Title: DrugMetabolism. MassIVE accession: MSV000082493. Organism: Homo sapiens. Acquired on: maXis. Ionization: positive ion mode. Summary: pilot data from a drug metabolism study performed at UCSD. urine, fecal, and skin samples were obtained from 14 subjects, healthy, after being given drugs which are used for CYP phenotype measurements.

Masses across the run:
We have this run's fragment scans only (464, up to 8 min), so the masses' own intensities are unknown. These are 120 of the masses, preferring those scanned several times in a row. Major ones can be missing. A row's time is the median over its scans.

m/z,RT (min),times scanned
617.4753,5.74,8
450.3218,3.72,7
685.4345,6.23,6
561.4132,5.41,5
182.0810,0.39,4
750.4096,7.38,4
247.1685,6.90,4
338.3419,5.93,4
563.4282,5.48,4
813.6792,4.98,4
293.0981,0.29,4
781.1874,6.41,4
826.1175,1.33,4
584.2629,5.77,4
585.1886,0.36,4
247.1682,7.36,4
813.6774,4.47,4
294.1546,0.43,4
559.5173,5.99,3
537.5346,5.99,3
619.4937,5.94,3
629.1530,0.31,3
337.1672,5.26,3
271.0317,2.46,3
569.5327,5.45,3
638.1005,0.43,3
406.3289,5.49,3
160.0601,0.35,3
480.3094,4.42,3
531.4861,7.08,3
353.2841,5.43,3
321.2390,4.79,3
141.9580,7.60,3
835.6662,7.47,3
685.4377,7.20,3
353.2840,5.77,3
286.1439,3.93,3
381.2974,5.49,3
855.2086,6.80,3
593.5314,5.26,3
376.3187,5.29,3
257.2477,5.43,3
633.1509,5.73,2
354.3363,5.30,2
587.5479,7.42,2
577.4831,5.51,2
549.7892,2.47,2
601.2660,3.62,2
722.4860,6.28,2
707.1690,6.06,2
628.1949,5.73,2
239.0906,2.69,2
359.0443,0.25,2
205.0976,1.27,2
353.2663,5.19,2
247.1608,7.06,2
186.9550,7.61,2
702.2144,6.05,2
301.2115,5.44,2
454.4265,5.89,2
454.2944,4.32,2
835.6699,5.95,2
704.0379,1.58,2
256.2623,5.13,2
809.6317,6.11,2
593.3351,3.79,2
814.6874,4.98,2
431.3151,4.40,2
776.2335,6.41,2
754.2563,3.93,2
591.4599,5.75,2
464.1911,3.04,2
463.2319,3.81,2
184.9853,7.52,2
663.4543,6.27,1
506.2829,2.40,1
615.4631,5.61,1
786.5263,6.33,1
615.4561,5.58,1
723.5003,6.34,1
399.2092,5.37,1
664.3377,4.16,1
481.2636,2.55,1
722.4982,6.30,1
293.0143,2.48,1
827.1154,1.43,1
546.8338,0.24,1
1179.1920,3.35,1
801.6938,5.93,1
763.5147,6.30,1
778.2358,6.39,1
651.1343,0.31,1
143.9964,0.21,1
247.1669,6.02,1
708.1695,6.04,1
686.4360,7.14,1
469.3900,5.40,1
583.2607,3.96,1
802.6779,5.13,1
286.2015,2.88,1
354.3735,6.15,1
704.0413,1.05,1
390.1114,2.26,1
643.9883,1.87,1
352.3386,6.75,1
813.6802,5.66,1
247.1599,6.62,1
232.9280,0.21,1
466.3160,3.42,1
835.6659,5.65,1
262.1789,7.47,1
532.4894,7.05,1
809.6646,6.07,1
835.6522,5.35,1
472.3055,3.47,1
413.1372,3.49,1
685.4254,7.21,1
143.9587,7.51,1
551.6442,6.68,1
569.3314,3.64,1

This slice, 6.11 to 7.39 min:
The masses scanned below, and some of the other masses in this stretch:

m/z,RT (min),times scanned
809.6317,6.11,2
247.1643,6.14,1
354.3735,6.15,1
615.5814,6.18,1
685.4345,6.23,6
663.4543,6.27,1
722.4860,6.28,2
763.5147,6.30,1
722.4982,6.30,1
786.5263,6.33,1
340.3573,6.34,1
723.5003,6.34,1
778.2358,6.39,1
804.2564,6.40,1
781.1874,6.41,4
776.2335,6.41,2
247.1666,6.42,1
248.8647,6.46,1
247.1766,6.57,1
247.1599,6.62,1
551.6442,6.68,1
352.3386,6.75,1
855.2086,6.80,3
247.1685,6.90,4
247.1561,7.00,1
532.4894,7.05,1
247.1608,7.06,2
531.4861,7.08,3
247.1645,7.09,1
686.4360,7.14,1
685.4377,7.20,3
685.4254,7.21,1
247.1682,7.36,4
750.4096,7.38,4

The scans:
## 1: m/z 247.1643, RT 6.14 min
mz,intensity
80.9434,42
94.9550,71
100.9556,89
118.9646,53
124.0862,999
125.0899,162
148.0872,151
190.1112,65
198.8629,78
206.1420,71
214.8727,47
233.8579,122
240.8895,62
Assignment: Tentative composition C12H19N6+. This scan alone may not settle the call.
Peak assignments:
  m/z 124.0862 C6H10N3+ loss of C6H9N3
  m/z 148.0872 C8H10N3+ loss of C4H9N3

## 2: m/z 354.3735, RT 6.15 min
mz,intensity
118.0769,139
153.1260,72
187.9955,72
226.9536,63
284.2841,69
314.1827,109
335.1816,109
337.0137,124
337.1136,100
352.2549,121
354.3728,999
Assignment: Tentative composition C23H48NO+. This scan alone may not settle the call.

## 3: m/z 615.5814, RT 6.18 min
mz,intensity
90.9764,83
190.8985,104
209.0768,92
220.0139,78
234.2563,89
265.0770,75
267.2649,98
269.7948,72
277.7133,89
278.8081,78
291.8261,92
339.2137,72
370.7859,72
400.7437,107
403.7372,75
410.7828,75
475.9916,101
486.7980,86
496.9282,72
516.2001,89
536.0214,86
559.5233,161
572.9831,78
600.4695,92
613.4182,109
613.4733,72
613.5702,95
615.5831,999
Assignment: Tentative composition C38H76N2NaO2+. Another ion of the same compound would help confirm this.

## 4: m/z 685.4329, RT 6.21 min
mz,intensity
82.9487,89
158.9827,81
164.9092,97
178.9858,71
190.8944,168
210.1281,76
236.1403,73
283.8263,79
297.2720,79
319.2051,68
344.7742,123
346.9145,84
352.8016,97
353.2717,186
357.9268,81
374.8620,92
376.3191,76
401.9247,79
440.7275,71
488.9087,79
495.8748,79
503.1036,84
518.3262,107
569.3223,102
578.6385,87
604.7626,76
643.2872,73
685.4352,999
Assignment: The ion is C42H63NaO4P+. Another ion of the same compound would help confirm this.

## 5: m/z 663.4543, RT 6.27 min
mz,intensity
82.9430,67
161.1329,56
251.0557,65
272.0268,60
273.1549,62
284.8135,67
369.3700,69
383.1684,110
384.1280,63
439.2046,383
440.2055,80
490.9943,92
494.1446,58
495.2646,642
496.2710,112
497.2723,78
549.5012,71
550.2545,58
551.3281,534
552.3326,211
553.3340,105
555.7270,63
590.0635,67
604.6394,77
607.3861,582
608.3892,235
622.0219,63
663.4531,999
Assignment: [M+H]+ of C42H63O4P; best candidate, uncertain: Tris(2,4-di-tert-butylphenyl)phosphate, CC(C)(C)c1ccc(OP(=O)(Oc2ccc(C(C)(C)C)cc2C(C)(C)C)Oc2ccc(C(C)(C)C)cc2C(C)(C)C)c(C(C)(C)C)c1.
Peak assignments:
  m/z 161.1329 C12H17+
  m/z 439.2046 C26H32O4P+
  m/z 495.2646 C30H40O4P+ loss of C12H24
  m/z 551.3281 C34H48O4P+ loss of C8H16
  m/z 607.3861 C38H56O4P+ loss of C4H8
  m/z 663.4531 C42H64O4P+ (precursor)
Candidates for C42H63O4P [M+H]+, with the chance of each:
  Tris(2,4-di-tert-butylphenyl)phosphate, CC(C)(C)c1ccc(OP(=O)(Oc2ccc(C(C)(C)C)cc2C(C)(C)C)Oc2ccc(C(C)(C)C)cc2C(C)(C)C)c(C(C)(C)C)c1 (52%)
  tris(2,6-ditert-butylphenyl) phosphate, CC(C)(C)c1cccc(C(C)(C)C)c1OP(=O)(Oc1c(C(C)(C)C)cccc1C(C)(C)C)Oc1c(C(C)(C)C)cccc1C(C)(C)C (4%)
  none of these (44%)

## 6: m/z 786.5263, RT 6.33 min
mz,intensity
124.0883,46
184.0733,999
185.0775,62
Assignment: Tentative composition C42H77NO10P+.

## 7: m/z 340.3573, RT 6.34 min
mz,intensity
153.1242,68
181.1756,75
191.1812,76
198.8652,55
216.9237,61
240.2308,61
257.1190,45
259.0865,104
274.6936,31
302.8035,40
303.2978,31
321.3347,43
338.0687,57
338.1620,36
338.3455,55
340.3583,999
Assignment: Tentative composition C22H46NO+. This scan alone may not settle the call.

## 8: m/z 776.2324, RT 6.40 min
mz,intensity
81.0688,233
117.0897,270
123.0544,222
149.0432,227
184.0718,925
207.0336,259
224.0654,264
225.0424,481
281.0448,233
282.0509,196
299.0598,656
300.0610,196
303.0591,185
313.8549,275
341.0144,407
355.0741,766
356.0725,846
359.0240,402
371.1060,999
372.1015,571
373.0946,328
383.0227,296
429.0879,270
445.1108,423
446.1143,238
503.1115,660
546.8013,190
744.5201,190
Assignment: Likely siloxane background ion. This scan alone may not settle the call.

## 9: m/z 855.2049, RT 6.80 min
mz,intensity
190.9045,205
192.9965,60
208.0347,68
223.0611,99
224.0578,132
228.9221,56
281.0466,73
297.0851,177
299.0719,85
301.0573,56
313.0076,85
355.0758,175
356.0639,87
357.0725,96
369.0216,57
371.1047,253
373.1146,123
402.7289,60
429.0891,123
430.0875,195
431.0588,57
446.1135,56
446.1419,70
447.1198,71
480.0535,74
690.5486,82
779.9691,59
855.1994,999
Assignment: Tentative composition C42H40NaO18+. This scan alone may not settle the call.
Peak assignments:
  m/z 223.0611 C11H11O5+
  m/z 297.0851 C19H14NaO2+
  m/z 301.0573 C12H13O9+
  m/z 855.1994 C42H40NaO18+ (precursor)

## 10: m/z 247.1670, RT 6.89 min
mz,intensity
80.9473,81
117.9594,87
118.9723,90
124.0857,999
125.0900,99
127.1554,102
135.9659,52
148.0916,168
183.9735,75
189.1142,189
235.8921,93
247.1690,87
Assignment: Tentative composition C12H19N6+. This scan alone may not settle the call.
Peak assignments:
  m/z 124.0857 C6H10N3+ loss of C6H9N3
  m/z 189.1142 C10H13N4+ loss of C2H6N2

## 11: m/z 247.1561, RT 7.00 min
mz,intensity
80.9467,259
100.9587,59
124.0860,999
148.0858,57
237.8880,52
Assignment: Ranked ion formulas (unconfirmed): C13H19N4O+ 0.17. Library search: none.

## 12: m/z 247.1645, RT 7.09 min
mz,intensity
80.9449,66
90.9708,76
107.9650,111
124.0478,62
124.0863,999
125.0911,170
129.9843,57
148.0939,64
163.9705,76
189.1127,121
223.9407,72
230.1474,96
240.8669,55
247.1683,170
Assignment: Tentative composition C12H19N6+. This scan alone may not settle the call.
Peak assignments:
  m/z 124.0863 C6H10N3+ loss of C6H9N3
  m/z 189.1127 C10H13N4+ loss of C2H6N2
  m/z 247.1683 C12H19N6+ (precursor)

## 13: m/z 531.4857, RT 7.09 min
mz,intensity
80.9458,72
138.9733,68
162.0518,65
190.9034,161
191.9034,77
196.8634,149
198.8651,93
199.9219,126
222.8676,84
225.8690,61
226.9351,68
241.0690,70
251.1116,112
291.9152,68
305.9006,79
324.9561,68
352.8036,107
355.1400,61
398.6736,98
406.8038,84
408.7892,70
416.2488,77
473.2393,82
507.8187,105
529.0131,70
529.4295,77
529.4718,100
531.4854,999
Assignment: The ion is C32H64N2NaO2+. Another ion of the same compound would help confirm this.

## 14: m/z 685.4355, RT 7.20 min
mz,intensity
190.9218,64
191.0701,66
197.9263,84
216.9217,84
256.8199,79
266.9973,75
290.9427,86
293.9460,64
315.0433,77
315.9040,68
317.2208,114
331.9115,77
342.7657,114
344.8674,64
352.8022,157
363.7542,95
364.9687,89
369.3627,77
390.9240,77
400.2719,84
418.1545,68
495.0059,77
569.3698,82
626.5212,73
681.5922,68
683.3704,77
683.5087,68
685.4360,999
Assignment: Tentative composition C42H63NaO4P+. Another ion of the same compound would help confirm this.

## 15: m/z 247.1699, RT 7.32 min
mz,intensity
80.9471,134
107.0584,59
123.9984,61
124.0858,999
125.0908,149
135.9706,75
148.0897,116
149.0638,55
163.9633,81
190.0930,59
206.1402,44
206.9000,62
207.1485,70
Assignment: Tentative composition C16H23O2+. This scan alone may not settle the call. Some main peaks are unassigned, so the spectrum may be mixed.

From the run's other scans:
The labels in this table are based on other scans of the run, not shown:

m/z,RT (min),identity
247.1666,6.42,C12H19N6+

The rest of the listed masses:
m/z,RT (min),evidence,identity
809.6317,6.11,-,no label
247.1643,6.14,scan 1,tentatively C12H19N6+
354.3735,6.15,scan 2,tentatively C23H48NO+
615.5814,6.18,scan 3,tentatively C38H76N2NaO2+
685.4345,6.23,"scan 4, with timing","probably [M+Na]+ of the molecule that gives 663.4543 (tentatively Tris(2,4-di-tert-butylphenyl)phosphate), usually a lab contaminant"
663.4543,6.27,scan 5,"tentatively Tris(2,4-di-tert-butylphenyl)phosphate, C42H63O4P [M+H]+, usually a lab contaminant"
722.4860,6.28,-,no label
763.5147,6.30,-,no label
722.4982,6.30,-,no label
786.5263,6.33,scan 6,tentatively C42H77NO10P+
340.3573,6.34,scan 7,tentatively C22H46NO+
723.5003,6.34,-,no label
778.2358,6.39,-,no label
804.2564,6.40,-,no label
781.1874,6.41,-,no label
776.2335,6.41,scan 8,probably a siloxane background ion
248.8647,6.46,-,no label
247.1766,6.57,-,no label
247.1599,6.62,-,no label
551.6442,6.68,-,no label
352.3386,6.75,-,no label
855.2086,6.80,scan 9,tentatively C42H40NaO18+
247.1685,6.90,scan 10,tentatively C12H19N6+
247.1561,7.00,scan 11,no label
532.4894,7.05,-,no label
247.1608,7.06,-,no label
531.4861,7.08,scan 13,probably C32H64N2NaO2+
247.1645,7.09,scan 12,tentatively C12H19N6+
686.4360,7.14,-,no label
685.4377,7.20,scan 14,tentatively C42H63NaO4P+
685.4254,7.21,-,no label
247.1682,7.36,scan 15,tentatively C16H23O2+ (the spectrum may be mixed)
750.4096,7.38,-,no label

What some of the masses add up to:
- At 6.27 min, 2 masses probably come from one molecule, tentatively Tris(2,4-di-tert-butylphenyl)phosphate (C42H63O4P), usually a lab contaminant: 663.4543 [M+H]+ and 685.4345 [M+Na]+.